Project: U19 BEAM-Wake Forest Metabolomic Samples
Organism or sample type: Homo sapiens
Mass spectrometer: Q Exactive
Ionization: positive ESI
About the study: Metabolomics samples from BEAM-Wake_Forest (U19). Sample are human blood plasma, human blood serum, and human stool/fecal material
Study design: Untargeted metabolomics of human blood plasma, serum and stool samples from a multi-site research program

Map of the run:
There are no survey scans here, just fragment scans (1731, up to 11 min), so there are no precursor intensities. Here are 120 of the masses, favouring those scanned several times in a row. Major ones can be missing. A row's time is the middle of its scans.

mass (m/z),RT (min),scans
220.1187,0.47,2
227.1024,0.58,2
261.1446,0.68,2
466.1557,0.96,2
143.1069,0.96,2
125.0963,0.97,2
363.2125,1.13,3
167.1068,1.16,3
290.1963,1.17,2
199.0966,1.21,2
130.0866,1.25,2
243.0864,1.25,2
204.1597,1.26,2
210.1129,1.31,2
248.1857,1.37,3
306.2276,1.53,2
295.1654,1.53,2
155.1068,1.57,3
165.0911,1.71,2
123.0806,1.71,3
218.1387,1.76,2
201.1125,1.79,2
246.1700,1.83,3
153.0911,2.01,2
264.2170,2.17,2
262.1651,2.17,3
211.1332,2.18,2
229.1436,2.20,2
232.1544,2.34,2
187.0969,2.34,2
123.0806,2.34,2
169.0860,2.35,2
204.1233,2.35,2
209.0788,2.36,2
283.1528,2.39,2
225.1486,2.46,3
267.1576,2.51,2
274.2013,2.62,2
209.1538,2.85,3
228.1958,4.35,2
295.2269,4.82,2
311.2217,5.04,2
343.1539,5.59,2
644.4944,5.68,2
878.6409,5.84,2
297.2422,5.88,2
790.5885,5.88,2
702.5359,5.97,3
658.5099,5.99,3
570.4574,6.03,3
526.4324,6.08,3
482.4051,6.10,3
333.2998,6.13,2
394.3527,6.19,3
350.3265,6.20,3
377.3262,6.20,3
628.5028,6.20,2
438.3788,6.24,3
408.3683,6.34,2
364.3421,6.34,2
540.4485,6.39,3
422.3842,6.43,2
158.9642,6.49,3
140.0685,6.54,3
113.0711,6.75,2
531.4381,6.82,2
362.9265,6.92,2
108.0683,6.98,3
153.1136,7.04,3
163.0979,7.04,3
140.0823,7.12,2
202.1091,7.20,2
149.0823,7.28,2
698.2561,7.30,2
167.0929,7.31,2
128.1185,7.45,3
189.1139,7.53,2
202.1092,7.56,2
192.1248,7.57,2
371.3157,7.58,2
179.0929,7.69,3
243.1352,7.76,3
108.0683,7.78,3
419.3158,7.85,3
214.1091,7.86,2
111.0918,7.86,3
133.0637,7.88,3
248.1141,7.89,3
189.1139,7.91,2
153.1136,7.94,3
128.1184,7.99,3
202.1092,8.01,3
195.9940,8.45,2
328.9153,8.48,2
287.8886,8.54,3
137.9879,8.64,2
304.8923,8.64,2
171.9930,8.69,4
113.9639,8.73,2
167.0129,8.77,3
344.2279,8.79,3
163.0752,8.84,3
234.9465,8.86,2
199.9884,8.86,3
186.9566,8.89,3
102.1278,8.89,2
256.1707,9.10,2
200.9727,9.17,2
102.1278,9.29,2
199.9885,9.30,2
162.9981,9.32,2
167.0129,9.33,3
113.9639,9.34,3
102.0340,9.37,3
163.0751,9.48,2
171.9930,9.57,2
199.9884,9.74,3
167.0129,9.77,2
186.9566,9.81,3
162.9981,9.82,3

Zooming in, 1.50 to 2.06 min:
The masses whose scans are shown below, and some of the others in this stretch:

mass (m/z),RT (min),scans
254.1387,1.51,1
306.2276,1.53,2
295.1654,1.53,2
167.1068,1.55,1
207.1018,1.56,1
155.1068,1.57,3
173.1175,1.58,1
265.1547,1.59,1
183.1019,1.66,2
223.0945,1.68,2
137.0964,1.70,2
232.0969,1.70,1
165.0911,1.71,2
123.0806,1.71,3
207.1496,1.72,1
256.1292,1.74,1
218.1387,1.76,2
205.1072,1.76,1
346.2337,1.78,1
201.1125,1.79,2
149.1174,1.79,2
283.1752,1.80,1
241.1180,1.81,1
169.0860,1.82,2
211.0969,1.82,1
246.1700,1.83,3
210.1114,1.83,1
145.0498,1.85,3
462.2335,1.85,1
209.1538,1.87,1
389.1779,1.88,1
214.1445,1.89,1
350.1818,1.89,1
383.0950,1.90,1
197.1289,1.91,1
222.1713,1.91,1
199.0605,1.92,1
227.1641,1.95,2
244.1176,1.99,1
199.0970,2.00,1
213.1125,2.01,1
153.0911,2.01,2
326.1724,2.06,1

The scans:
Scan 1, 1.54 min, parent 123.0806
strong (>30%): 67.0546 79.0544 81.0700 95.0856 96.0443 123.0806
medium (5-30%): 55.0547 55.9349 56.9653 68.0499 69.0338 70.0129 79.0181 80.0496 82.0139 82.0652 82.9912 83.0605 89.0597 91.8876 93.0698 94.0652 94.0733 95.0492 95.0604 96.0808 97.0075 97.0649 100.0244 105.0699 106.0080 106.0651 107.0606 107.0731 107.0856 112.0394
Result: Ion formula C8H11O+; adduct and structure open. (p = 0.99).
Assigned peaks:
  55.0547 C4H7+
  67.0546 C5H7+
  69.0338 C4H5O+
  79.0181 C5H3O+
  79.0544 C6H7+
  81.0700 C6H9+
  93.0698 C7H9+
  95.0492 C6H7O+
  95.0856 C7H11+
  97.0649 C6H9O+
  105.0699 C8H9+
  123.0806 C8H11O+ precursor

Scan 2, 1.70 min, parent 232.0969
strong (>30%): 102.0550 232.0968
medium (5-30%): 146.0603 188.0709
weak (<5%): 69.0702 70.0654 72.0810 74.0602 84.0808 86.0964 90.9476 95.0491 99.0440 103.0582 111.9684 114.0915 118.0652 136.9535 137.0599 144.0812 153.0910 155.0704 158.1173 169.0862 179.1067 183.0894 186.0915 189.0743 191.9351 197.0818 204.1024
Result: Ion formula C13H14NO3+; adduct and structure open. (p = 0.93).
Assigned peaks:
  69.0702 C5H9+
  102.0550 C4H8NO2+
  146.0603 C9H8NO+
  186.0915 C12H12NO+
  188.0709 C11H10NO2+
  232.0968 C13H14NO3+ precursor

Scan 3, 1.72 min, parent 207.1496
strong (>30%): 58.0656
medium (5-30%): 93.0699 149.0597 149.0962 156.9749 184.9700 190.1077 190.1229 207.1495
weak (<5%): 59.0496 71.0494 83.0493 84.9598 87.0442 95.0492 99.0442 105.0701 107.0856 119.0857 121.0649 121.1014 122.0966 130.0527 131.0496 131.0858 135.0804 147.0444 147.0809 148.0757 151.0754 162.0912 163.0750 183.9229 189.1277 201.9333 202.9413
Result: C12H19N2O+; most likely C12H18N2O as [M+H]+. No structure assigned. (p = 0.98).
Assigned peaks:
  58.0656 C3H8N+
  83.0493 C5H7O+
  93.0699 C7H9+
  105.0701 C8H9+
  107.0856 C8H11+
  149.0962 C10H13O+
  190.1229 C12H16NO+
  207.1495 C12H19N2O+ precursor

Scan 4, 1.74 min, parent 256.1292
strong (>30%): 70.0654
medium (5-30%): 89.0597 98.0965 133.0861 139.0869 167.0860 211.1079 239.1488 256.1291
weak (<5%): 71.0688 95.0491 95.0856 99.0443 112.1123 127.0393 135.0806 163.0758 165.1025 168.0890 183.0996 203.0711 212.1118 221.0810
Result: Best ion formula, uncertain: C11H18N3O4+. (p = 0.66).
Assigned peaks:
  70.0654 C4H8N+
  89.0597 C4H9O2+
  98.0965 C6H12N+
  133.0861 C6H13O3+
  139.0869 C7H11N2O+
  211.1079 C10H15N2O3+
  256.1291 C11H18N3O4+ precursor

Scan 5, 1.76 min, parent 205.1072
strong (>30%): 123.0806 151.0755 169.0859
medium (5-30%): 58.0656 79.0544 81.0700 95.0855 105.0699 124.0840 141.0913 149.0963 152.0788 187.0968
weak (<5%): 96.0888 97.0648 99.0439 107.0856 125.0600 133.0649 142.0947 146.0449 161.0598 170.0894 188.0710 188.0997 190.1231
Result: C9H17O5+; most likely C9H16O5 as [M+H]+. No structure assigned. (p = 0.97).
Assigned peaks:
  79.0544 C6H7+
  81.0700 C6H9+
  95.0855 C7H11+
  105.0699 C8H9+
  123.0806 C8H11O+
  141.0913 C8H13O2+
  151.0755 C9H11O2+
  169.0859 C9H13O3+
  187.0968 C9H15O4+

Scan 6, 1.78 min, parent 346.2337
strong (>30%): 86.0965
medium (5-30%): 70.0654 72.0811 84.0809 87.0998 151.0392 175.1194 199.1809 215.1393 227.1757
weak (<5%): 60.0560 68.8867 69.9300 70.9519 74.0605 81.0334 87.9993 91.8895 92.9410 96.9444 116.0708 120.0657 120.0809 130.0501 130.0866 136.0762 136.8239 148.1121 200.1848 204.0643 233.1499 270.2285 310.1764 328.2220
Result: C16H32N3O5+; most likely C16H31N3O5 as [M+H]+. No structure assigned. (p = 0.96). Class: Polypeptides.
Assigned peaks:
  70.0654 C4H8N+
  72.0811 C4H10N+
  84.0809 C5H10N+
  86.0965 C5H12N+
  116.0708 C5H10NO2+
  151.0392 C8H7O3+
  199.1809 C11H23N2O+
  215.1393 C10H19N2O3+
  227.1757 C12H23N2O2+

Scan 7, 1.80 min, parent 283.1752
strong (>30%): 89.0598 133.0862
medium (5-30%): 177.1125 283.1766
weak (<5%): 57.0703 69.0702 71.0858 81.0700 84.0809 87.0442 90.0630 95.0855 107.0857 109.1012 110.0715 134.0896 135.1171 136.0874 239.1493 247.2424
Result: [M+H]+ of C12H26O7. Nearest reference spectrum Hexaethylene glycol, OCCOCCOCCOCCOCCOCCO; the fit is partial, so an isomer is as likely.
Assigned peaks:
  87.0442 C4H7O2+
  89.0598 C4H9O2+
  133.0862 C6H13O3+
  177.1125 C8H17O4+
  239.1493 C10H23O6+
  283.1766 C12H27O7+ precursor

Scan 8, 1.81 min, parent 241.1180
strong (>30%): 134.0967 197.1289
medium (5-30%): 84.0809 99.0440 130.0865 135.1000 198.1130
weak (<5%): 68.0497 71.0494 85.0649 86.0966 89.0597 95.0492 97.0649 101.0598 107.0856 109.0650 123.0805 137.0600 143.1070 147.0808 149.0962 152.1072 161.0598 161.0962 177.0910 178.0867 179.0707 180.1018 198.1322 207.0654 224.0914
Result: C11H17N2O4+; most likely C11H16N2O4 as [M+H]+. No structure assigned. (p = 0.88).
Ranked candidates for C11H16N2O4 [M+H]+:
  NC(CCCCn1cccc1C(=O)O)C(=O)O (in silico) (12%)
  none of these (88%)
Assigned peaks:
  84.0809 C5H10N+
  99.0440 C5H7O2+
  130.0865 C6H12NO2+
  134.0967 C9H12N+
  179.0707 C10H11O3+
  197.1289 C10H17N2O2+
  198.1130 C10H16NO3+
  224.0914 C11H14NO4+

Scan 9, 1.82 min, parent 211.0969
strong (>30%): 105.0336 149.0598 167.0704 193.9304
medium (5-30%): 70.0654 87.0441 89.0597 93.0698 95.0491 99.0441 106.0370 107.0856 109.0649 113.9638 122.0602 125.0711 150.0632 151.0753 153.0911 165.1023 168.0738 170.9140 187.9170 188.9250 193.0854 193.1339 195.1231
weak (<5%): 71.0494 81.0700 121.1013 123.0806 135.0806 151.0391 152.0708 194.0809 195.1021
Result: C11H15O4+; most likely C11H14O4 as [M+H]+. No structure assigned. (p = 0.91).
Ranked candidates for C11H14O4 [M+H]+:
  2-(2-Hydroxyethoxy)ethyl benzoate, O=C(OCCOCCO)c1ccccc1 (17%)
  none of these (83%)
Assigned peaks:
  71.0494 C4H7O+
  81.0700 C6H9+
  87.0441 C4H7O2+
  89.0597 C4H9O2+
  93.0698 C7H9+
  95.0491 C6H7O+
  99.0441 C5H7O2+
  105.0336 C7H5O+
  107.0856 C8H11+
  109.0649 C7H9O+
  121.1013 C9H13+
  123.0806 C8H11O+
  135.0806 C9H11O+
  149.0598 C9H9O2+
  151.0391 C8H7O3+
  151.0753 C9H11O2+
  153.0911 C9H13O2+
  167.0704 C9H11O3+
  193.0854 C11H13O3+

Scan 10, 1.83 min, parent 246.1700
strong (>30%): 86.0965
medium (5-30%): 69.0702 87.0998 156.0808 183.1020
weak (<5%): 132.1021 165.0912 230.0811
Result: Ion formula C12H24NO4+; adduct and structure open. (p = 0.99). Class: Carboxylic acids and derivatives.
Assigned peaks:
  69.0702 C5H9+
  86.0965 C5H12N+
  183.1020 C10H15O3+

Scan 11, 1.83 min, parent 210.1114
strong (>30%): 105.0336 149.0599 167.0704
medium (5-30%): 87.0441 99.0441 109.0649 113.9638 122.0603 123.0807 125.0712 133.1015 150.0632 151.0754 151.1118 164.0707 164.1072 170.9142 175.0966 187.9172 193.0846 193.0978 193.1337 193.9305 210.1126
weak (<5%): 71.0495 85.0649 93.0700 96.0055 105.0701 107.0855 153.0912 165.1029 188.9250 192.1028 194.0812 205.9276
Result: Ion formula C11H16NO3+; adduct and structure open. (p = 0.91).
Assigned peaks:
  71.0495 C4H7O+
  85.0649 C5H9O+
  87.0441 C4H7O2+
  99.0441 C5H7O2+
  105.0336 C7H5O+
  105.0701 C8H9+
  107.0855 C8H11+
  109.0649 C7H9O+
  122.0603 C7H8NO+
  123.0807 C8H11O+
  133.1015 C10H13+
  149.0599 C9H9O2+
  151.0754 C9H11O2+
  151.1118 C10H15O+
  153.0912 C9H13O2+
  164.0707 C9H10NO2+
  164.1072 C10H14NO+
  167.0704 C9H11O3+
  194.0812 C10H12NO3+
  210.1126 C11H16NO3+ precursor

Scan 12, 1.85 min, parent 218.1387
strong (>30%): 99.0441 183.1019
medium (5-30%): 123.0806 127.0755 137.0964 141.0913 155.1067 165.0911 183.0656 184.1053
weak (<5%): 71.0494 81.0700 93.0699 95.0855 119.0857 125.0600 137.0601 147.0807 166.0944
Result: C10H20NO4+; most likely C10H16O4 as [M+NH4]+. No structure assigned. (p = 0.99).
Ranked candidates for C10H16O4 [M+NH4]+:
  6,9-dioxo-decanoic acid, CC(=O)CCC(=O)CCCCC(=O)O (18%)
  none of these (82%)
Assigned peaks:
  99.0441 C5H7O2+
  123.0806 C8H11O+
  125.0600 C7H9O2+
  127.0755 C7H11O2+
  137.0964 C9H13O+
  141.0913 C8H13O2+
  155.1067 C9H15O2+
  165.0911 C10H13O2+
  183.1019 C10H15O3+

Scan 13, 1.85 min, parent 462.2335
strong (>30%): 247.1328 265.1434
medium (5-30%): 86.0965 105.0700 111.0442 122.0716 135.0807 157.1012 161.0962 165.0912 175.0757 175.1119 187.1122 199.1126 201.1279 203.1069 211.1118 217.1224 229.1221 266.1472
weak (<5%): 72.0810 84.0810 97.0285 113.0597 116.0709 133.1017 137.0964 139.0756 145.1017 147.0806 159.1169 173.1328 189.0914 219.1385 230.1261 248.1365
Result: C21H36NO10+; most likely C21H32O10 as [M+NH4]+. No structure assigned. (p = 0.97). Class: Prenol lipids.
Ranked candidates for C21H32O10 [M+NH4]+:
  dihydrophaseic acid 4-O-glucoside, CC(C=CC1(O)C2(C)COC1(C)CC(OC1OC(CO)C(O)C(O)C1O)C2)=CC(=O)O (27%)
  CC1C2(OC3OC(CO)C(O)C(O)C3O)CC34CC(=O)OC3(CC(O)C4C)C1(C)CO2 (5%)
  none of these (68%)
Assigned peaks:
  105.0700 C8H9+
  111.0442 C6H7O2+
  113.0597 C6H9O2+
  135.0807 C9H11O+
  145.1017 C11H13+
  147.0806 C10H11O+
  157.1012 C12H13+
  159.1169 C12H15+
  161.0962 C11H13O+
  165.0912 C10H13O2+
  173.1328 C13H17+
  175.0757 C11H11O2+
  175.1119 C12H15O+
  187.1122 C13H15O+
  189.0914 C12H13O2+
  199.1126 C14H15O+
  201.1279 C14H17O+
  203.1069 C13H15O2+
  211.1118 C15H15O+
  217.1224 C14H17O2+
  229.1221 C15H17O2+
  247.1328 C15H19O3+
  265.1434 C15H21O4+

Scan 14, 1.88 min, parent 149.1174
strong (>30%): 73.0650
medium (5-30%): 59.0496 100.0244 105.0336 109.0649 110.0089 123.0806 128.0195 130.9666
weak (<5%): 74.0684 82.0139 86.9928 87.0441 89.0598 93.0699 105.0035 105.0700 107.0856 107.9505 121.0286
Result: C7H17O3+; most likely C7H16O3 as [M+H]+. No structure assigned. (p = 0.96).
Assigned peaks:
  59.0496 C3H7O+
  73.0650 C4H9O+
  89.0598 C4H9O2+

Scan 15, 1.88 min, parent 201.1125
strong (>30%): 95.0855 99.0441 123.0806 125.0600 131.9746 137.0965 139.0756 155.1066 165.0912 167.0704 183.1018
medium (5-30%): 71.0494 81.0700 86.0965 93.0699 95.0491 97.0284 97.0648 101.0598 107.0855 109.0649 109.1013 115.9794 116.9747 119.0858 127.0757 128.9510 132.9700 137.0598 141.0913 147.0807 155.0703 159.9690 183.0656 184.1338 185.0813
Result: Comes out with scan 12, and the two masses fit one molecule, C10H16O4, as [M+NH4]+ there and [M+H]+ here. That would make the ion C10H17O4+.
Assigned peaks:
  71.0494 C4H7O+
  81.0700 C6H9+
  93.0699 C7H9+
  95.0491 C6H7O+
  95.0855 C7H11+
  97.0284 C5H5O2+
  97.0648 C6H9O+
  99.0441 C5H7O2+
  101.0598 C5H9O2+
  107.0855 C8H11+
  109.0649 C7H9O+
  109.1013 C8H13+
  119.0858 C9H11+
  123.0806 C8H11O+
  125.0600 C7H9O2+
  127.0757 C7H11O2+
  137.0598 C8H9O2+
  137.0965 C9H13O+
  139.0756 C8H11O2+
  141.0913 C8H13O2+
  147.0807 C10H11O+
  155.0703 C8H11O3+
  155.1066 C9H15O2+
  165.0912 C10H13O2+
  167.0704 C9H11O3+
  183.1018 C10H15O3+
  185.0813 C9H13O4+

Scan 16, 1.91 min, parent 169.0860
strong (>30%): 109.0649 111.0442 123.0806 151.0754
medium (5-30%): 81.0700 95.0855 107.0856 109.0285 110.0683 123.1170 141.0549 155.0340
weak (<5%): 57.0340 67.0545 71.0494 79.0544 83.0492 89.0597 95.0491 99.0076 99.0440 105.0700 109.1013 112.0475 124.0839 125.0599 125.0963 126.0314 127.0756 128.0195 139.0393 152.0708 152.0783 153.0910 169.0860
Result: Comes out with scan 5, and the two masses fit one molecule, C9H16O5, as [M+H]+ there and [M+H-2H2O]+ here. That would make the ion C9H13O3+.
Assigned peaks:
  79.0544 C6H7+
  81.0700 C6H9+
  95.0855 C7H11+
  107.0856 C8H11+
  109.0285 C6H5O2+
  109.0649 C7H9O+
  111.0442 C6H7O2+
  123.0806 C8H11O+
  141.0549 C7H9O3+
  151.0754 C9H11O2+
  169.0860 C9H13O3+ precursor

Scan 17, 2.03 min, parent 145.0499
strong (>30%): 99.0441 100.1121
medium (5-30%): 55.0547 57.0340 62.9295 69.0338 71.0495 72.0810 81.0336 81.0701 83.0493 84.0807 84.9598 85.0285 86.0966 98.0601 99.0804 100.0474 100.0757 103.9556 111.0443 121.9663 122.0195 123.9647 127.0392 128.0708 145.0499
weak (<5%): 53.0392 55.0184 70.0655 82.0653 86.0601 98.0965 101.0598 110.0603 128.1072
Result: Ion formula C6H9O4+; adduct and structure open. (p = 1.00).
Assigned peaks:
  53.0392 C4H5+
  55.0184 C3H3O+
  55.0547 C4H7+
  57.0340 C3H5O+
  69.0338 C4H5O+
  71.0495 C4H7O+
  81.0336 C5H5O+
  83.0493 C5H7O+
  85.0285 C4H5O2+
  99.0441 C5H7O2+
  101.0598 C5H9O2+
  127.0392 C6H7O3+
  145.0499 C6H9O4+ precursor

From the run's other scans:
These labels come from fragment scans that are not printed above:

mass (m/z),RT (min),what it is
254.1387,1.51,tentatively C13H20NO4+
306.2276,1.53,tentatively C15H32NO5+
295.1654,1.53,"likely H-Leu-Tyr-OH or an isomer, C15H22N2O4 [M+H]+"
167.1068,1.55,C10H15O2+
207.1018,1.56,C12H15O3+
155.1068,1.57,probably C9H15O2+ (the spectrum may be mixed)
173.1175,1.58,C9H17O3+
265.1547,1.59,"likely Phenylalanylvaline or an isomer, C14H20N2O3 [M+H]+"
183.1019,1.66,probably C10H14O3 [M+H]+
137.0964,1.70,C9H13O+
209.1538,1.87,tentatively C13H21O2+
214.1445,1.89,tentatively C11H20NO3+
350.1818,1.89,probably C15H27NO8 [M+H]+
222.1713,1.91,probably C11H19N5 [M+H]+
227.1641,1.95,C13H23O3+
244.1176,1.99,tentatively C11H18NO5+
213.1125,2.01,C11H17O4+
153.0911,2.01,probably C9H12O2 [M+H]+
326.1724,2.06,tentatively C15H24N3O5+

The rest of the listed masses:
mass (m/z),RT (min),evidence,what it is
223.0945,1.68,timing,probably [M+Na]+ of the molecule that gives 218.1387 (C10H16O4)
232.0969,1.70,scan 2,C13H14NO3+
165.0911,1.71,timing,probably [M+H-2H2O]+ of the molecule that gives 218.1387 (C10H16O4)
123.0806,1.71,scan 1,C8H11O+
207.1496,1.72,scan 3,probably C12H18N2O [M+H]+
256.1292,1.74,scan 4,tentatively C11H18N3O4+
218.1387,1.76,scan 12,probably C10H16O4 [M+NH4]+
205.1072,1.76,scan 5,probably C9H16O5 [M+H]+
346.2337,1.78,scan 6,probably C16H31N3O5 [M+H]+
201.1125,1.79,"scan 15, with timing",probably [M+H]+ of the molecule that gives 218.1387 (C10H16O4)
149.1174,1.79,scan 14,probably C7H16O3 [M+H]+
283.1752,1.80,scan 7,"tentatively Hexaethylene glycol or an isomer, C12H26O7 [M+H]+, usually a lab contaminant"
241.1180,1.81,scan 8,probably C11H16N2O4 [M+H]+
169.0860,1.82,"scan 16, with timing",probably [M+H-2H2O]+ of the molecule that gives 205.1072 (C9H16O5)
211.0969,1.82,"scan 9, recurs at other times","probably C11H14O4 [M+H]+ (perhaps background, or a peak's tail)"
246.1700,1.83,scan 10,C12H24NO4+
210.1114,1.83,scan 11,C11H16NO3+
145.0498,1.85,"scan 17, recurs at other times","C6H9O4+ (perhaps background, or a peak's tail)"
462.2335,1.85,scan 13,probably C21H32O10 [M+NH4]+
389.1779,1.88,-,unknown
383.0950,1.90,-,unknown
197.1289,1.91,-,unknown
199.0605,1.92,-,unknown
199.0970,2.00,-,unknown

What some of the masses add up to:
- At 1.76 min, 4 masses probably come from one molecule, C10H16O4: 218.1387 [M+NH4]+, 201.1125 [M+H]+, 223.0945 [M+Na]+ and 165.0911 [M+H-2H2O]+.
- At 1.76 min, 2 masses probably come from one molecule, C9H16O5: 205.1072 [M+H]+ and 169.0860 [M+H-2H2O]+.